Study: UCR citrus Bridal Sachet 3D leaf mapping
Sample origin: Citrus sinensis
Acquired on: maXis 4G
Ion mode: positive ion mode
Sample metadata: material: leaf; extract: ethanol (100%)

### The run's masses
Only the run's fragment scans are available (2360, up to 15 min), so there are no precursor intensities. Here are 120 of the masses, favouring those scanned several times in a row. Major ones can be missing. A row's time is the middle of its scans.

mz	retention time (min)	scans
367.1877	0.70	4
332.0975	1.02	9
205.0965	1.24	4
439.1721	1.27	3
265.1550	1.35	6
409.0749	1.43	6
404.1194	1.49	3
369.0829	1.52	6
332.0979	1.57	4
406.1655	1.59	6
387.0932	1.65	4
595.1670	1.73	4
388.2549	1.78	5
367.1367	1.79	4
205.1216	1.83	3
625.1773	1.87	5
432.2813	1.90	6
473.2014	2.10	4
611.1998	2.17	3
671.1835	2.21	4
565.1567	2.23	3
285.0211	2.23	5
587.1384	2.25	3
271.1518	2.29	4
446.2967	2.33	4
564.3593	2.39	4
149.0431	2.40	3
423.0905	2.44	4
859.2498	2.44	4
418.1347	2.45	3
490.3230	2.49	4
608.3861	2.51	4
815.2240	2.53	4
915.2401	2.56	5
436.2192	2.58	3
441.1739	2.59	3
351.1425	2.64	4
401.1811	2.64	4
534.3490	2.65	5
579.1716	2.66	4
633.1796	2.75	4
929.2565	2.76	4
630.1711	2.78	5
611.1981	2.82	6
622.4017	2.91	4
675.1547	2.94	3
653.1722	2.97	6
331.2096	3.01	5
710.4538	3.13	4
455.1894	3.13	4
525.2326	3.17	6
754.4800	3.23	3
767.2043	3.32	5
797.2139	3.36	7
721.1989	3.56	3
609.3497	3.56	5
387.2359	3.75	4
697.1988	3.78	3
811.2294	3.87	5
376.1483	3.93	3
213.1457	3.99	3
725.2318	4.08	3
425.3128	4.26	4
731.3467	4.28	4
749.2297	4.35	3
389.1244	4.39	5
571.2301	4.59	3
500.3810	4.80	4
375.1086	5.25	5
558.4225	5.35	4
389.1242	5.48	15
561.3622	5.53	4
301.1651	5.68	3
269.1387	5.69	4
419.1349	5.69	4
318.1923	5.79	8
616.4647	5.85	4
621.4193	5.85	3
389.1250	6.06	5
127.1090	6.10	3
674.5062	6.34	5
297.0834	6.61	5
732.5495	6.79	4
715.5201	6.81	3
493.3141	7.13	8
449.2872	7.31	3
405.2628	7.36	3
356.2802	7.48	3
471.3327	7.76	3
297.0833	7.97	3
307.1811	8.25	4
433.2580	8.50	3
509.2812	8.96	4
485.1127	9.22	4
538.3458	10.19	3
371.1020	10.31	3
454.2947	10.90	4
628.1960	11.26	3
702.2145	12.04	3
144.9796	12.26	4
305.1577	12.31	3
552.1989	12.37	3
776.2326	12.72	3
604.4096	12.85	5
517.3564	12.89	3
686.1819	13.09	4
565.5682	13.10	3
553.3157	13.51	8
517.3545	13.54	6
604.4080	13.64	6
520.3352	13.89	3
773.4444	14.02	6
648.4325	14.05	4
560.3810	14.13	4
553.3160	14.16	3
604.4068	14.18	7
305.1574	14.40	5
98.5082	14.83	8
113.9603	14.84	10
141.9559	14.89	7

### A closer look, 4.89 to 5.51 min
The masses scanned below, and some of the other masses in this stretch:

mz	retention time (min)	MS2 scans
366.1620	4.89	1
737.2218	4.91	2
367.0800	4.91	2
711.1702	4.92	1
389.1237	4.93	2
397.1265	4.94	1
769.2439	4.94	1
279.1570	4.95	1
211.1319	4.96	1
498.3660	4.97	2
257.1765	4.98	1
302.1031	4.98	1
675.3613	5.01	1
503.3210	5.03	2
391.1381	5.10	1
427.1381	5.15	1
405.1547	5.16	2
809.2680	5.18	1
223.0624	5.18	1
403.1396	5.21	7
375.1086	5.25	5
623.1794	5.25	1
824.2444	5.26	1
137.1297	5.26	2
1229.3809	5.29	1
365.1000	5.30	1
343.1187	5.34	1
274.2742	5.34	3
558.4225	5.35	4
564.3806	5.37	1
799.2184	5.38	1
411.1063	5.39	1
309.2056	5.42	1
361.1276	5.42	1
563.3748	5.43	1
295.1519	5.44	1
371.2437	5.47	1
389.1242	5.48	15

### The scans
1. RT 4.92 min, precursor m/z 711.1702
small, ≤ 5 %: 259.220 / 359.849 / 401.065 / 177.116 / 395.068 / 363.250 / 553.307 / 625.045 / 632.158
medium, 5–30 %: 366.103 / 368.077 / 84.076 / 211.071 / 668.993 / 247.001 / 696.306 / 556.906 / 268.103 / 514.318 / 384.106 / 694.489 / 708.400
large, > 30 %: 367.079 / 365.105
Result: Best ion formula, uncertain: C36H32NaO14+. This scan alone may not settle the call. (p = 0.81).
Annotated peaks: 211.071 C12H12NaO2+

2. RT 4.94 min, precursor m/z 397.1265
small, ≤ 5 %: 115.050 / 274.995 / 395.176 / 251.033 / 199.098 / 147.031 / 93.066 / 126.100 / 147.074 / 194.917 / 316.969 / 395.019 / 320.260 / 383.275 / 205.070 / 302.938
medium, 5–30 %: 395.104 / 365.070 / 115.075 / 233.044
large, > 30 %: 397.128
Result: Best ion formula, uncertain: C20H22NaO7+. This scan alone may not settle the call.

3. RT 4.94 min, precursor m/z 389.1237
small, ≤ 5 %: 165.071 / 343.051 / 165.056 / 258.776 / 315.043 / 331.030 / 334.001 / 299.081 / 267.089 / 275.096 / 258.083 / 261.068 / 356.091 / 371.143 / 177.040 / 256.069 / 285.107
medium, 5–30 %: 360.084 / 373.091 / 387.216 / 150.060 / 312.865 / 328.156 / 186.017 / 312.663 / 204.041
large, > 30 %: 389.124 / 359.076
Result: Likely formula C20H20O8 ([M+H]+, ion C20H21O8+). This scan alone may not settle the call. (p = 0.80).
Annotated peaks: 165.071 C13H9+; 177.040 C6H9O6+; 359.076 C18H15O8+ (loss of C2H6); 373.091 C19H17O8+ (loss of CH4); 389.124 C20H21O8+ (precursor)

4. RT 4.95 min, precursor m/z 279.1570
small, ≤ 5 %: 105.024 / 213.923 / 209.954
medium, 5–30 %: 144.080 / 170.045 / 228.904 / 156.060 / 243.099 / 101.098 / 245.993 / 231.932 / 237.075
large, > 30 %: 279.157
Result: Best ion formula, uncertain: C14H24NaO4+. This ion alone may not settle the call.

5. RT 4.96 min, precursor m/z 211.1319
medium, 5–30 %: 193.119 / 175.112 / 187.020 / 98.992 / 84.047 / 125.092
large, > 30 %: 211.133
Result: Composition C12H19O3+; not identified further. This scan alone may not settle the call.

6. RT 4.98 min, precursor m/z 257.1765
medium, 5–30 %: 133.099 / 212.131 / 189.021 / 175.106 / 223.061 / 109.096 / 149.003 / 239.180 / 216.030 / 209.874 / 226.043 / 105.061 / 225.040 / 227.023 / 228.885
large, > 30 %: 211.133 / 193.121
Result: Best ion formula, uncertain: C14H25O4+. This scan alone may not settle the call. (p = 0.83).
Annotated peaks: 193.121 C12H17O2+; 211.133 C12H19O3+ (loss of C2H6O)

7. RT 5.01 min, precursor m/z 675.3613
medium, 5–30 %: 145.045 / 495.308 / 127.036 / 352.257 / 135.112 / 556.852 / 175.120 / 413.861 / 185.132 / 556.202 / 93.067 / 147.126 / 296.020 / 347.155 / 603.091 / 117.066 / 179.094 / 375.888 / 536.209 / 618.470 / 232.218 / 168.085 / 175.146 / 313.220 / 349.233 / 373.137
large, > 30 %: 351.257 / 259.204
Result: Best ion formula, uncertain: C33H55O14+. This scan alone may not settle the call. Much of the strong signal is not assigned to this ion.

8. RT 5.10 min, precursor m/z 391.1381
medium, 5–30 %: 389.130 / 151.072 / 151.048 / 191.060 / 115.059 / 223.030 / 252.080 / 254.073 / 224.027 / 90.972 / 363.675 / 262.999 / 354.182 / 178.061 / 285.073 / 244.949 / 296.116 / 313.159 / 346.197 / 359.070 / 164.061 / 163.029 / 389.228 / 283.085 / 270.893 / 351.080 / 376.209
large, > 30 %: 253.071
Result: Best ion formula, uncertain: C20H23O8+. This scan alone may not settle the call.

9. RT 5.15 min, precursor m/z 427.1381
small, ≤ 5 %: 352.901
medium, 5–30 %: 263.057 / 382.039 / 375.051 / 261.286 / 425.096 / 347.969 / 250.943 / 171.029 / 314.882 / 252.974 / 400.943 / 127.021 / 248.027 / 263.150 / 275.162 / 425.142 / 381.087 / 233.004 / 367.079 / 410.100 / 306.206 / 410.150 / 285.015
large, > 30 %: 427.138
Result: Best ion formula, uncertain: C21H24NaO8+. This scan alone may not settle the call.

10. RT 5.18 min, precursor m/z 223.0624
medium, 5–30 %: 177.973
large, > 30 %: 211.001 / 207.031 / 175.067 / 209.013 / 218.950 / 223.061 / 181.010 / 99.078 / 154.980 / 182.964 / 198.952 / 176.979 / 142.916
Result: Reads as iron adduct ion (FeC7H19O4+). This scan alone may not settle the call. (p = 0.77)

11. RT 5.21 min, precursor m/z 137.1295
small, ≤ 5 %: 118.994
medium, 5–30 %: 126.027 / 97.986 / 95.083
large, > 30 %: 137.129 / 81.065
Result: Composition C8H18Na+; not identified further. This scan alone may not settle the call.

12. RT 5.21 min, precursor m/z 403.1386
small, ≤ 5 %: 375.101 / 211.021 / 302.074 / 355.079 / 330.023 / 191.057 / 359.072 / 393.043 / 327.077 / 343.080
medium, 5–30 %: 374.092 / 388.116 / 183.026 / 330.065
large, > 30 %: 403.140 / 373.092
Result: Tentatively Nobiletin, COc1ccc(-c2cc(=O)c3c(OC)c(OC)c(OC)c(OC)c3o2)cc1OC or a related isomer (C21H22O8, [M+H]+). (p = 0.56). Class: Flavonoids.
Structure candidates for C21H22O8 [M+H]+, most likely first: 0.11 Nobiletin, COc1ccc(-c2cc(=O)c3c(OC)c(OC)c(OC)c(OC)c3o2)cc1OC; 0.09 COc1ccc(OC)c(-c2cc(=O)c3c(OC)c(OC)c(OC)c(OC)c3o2)c1; 0.05 Hexamethylquercetagetin, COc1ccc(-c2oc3cc(OC)c(OC)c(OC)c3c(=O)c2OC)cc1OC; 0.75 other
Annotated peaks: 211.021 C9H7O6+; 343.080 C18H15O7+ (loss of C3H8O); 355.079 C19H15O7+; 359.072 C18H15O8+ (loss of C3H8); 373.092 C19H17O8+ (loss of C2H6); 403.140 C21H23O8+ (precursor)

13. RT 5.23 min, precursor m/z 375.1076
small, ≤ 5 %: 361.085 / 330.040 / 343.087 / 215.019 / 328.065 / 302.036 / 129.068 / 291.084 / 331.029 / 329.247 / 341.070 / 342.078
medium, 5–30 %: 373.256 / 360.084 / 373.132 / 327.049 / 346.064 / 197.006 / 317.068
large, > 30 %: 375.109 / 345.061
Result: Likely formula C19H18O8 ([M+H]+, ion C19H19O8+). (p = 0.84). Class: Flavonoids. This scan alone may not settle the call.
Structure candidates for C19H18O8 [M+H]+, most likely first: 0.10 Hymenoxin, COc1ccc(-c2cc(=O)c3c(O)c(OC)c(O)c(OC)c3o2)cc1OC; 0.05 skullcapflavone II, COc1cccc(O)c1-c1cc(=O)c2c(O)c(OC)c(OC)c(OC)c2o1; 0.85 other
Annotated peaks: 129.068 C10H9+; 197.006 C8H5O6+; 215.019 C8H7O7+; 291.084 C15H15O6+ (loss of C4H4O2); 327.049 C17H11O7+; 345.061 C17H13O8+ (loss of C2H6); 375.109 C19H19O8+ (precursor)

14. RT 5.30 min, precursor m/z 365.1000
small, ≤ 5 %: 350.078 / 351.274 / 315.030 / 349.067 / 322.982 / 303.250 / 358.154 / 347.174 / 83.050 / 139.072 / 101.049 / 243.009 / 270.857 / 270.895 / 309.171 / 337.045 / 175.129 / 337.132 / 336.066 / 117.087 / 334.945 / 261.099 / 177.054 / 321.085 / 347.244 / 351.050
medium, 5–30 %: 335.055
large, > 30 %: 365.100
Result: Best ion formula, uncertain: C19H18NaO6+.

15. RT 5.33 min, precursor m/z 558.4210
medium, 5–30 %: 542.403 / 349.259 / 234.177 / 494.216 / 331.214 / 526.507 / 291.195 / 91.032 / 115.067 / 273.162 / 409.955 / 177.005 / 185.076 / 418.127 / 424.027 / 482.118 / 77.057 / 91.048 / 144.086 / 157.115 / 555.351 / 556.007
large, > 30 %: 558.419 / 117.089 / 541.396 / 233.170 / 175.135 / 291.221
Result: Best ion formula, uncertain: C27H60NO10+. This ion alone may not settle the call.

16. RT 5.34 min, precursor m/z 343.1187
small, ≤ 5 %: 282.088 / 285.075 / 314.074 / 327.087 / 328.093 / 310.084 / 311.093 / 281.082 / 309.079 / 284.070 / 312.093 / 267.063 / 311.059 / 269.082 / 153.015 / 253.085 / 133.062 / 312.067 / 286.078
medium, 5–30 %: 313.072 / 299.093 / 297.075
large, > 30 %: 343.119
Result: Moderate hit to Scutellarein tetramethyl ether, COc1ccc(-c2cc(=O)c3c(OC)c(OC)c(OC)cc3o2)cc1; C19H18O6 as [M+H]+. The formula is firmer than the structure.
Annotated peaks: 253.085 C16H13O3+ (loss of C3H6O3); 267.063 C16H11O4+ (loss of C3H8O2); 269.082 C16H13O4+ (loss of C3H6O2); 281.082 C17H13O4+ (loss of C2H6O2); 285.075 C16H13O5+ (loss of C3H6O); 297.075 C17H13O5+ (loss of C2H6O); 299.093 C17H15O5+ (loss of C2H4O); 311.093 C18H15O5+ (loss of CH4O); 313.072 C17H13O6+ (loss of C2H6); 327.087 C18H15O6+ (loss of CH4); 343.119 C19H19O6+ (precursor)

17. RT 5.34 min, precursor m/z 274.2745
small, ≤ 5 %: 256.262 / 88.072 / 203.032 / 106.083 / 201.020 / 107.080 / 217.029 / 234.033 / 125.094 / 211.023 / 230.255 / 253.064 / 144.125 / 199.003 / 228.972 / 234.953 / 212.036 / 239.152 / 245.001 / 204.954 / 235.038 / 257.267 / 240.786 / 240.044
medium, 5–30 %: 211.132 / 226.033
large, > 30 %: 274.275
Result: Best ion formula, uncertain: C16H36NO2+.

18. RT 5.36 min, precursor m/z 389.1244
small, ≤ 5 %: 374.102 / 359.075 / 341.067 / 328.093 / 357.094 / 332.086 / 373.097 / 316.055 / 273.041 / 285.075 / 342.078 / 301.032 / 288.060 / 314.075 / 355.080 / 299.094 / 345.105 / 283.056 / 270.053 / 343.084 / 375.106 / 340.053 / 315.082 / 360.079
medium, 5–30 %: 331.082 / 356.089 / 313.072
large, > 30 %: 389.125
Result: Level 3: C20H20O8 | [M+H]+ | Artemetin or isomer | COc1c(-c2ccc(OC)c(OC)c2)oc2cc(OC)c(OC)c(O)c2c1=O.
Annotated peaks: 285.075 C16H13O5+; 301.032 C15H9O7+ (loss of C5H12O); 313.072 C17H13O6+ (loss of C3H8O2); 331.082 C17H15O7+ (loss of C3H6O); 341.067 C18H13O7+; 355.080 C19H15O7+; 359.075 C18H15O8+ (loss of C2H6); 389.125 C20H21O8+ (precursor)

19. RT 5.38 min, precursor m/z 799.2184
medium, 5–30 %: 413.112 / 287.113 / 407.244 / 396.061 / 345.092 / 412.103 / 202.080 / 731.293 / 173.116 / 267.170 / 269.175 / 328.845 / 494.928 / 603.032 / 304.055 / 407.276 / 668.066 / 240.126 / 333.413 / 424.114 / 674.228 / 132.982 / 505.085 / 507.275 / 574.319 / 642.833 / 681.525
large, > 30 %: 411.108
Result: Composition C40H40NaO16+; not identified further. This scan alone may not settle the call. (p = 0.96).
Structure candidates for C20H20O8 [2M+Na]+, most likely first: 0.12 5-Demethylnobiletin, COc1ccc(-c2cc(=O)c3c(O)c(OC)c(OC)c(OC)c3o2)cc1OC; 0.88 other
Annotated peaks: 173.116 C9H17O3+; 267.170 C17H24NaO+; 269.175 C15H25O4+; 287.113 C13H19O7+; 603.032 C27H16NaO15+

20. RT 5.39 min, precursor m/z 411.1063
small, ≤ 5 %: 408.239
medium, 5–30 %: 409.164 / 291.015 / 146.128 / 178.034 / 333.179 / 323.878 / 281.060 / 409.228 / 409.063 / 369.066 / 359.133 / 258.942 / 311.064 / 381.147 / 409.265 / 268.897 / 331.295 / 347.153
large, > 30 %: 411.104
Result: Appears at about the same time as scan 18, and the two masses fit one molecule, C20H20O8, as [M+H]+ there and [M+Na]+ here. That would make the ion C20H20NaO8+.

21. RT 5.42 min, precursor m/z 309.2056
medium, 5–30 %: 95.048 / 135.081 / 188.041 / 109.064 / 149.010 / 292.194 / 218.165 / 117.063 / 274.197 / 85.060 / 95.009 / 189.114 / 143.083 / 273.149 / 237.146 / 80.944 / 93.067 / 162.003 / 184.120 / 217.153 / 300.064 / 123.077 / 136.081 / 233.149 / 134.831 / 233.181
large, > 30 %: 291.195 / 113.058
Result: Best ion formula, uncertain: C18H29O4+. (p = 0.83).
Annotated peaks: 95.048 C6H7O+; 109.064 C7H9O+; 113.058 C6H9O2+; 135.081 C9H11O+; 237.146 C14H21O3+ (loss of C4H8O); 291.195 C18H27O3+ (loss of H2O)

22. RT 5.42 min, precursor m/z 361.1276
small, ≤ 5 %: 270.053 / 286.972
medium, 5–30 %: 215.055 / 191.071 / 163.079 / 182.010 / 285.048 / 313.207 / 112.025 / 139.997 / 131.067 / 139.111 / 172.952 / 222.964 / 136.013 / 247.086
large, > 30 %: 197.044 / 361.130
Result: Likely formula C19H20O7 ([M+H]+, ion C19H21O7+). This scan alone may not settle the call. (p = 0.75).
Annotated peaks: 139.111 C9H15O+; 191.071 C11H11O3+; 197.044 C9H9O5+; 215.055 C9H11O6+; 361.130 C19H21O7+ (precursor)

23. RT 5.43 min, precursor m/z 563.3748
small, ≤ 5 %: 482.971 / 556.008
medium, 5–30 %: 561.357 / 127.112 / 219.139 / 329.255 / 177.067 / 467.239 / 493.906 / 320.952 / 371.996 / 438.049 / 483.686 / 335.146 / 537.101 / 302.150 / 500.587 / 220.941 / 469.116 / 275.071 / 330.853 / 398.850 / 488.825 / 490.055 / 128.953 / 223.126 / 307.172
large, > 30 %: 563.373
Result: Best ion formula, uncertain: C27H56NaO10+. This ion alone may not settle the call.

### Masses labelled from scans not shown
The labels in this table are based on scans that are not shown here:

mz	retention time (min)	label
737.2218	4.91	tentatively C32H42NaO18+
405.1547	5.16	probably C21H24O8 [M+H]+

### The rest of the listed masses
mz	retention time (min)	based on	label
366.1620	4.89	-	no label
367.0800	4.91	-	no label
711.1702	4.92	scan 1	tentatively C36H32NaO14+
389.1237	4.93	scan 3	probably C20H20O8 [M+H]+
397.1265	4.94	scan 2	tentatively C20H22NaO7+
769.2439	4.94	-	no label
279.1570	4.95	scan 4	tentatively C14H24NaO4+
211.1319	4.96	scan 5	probably C12H19O3+
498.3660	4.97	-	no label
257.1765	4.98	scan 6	tentatively C14H25O4+
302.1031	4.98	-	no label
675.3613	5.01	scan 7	tentatively C33H55O14+ (the spectrum may be mixed)
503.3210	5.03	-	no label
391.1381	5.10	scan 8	tentatively C20H23O8+
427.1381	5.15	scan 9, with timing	probably [M+Na]+ of the molecule that gives 405.1547 (C21H24O8)
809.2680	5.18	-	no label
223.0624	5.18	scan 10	probably an iron adduct ion
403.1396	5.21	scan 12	tentatively Nobiletin or an isomer, C21H22O8 [M+H]+
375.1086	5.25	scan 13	probably C19H18O8 [M+H]+
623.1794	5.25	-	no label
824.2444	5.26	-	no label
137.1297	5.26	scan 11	probably C8H18Na+
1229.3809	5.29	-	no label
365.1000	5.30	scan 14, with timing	probably [M+Na]+ of the molecule that gives 343.1187 (tentatively Scutellarein tetramethyl ether or an isomer)
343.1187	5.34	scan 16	tentatively Scutellarein tetramethyl ether or an isomer, C19H18O6 [M+H]+
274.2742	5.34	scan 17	tentatively C16H36NO2+
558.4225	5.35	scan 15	tentatively C27H60NO10+
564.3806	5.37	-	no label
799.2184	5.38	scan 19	probably C40H40NaO16+
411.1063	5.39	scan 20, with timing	probably [M+Na]+ of the molecule that gives 389.1242 (tentatively Artemetin or an isomer)
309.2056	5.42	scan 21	tentatively C18H29O4+
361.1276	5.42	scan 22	probably C19H20O7 [M+H]+
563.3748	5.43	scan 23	tentatively C27H56NaO10+
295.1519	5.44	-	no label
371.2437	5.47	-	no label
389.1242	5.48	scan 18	tentatively Artemetin or an isomer, C20H20O8 [M+H]+

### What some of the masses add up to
- At 5.16 min, 2 masses probably come from one molecule, C21H24O8: 405.1547 [M+H]+ and 427.1381 [M+Na]+.
- At 5.34 min, 2 masses probably come from one molecule, tentatively Scutellarein tetramethyl ether or an isomer (C19H18O6): 343.1187 [M+H]+ and 365.1000 [M+Na]+.
- At 5.48 min, 2 masses probably come from one molecule, tentatively Artemetin or an isomer (C20H20O8): 389.1242 [M+H]+ and 411.1063 [M+Na]+.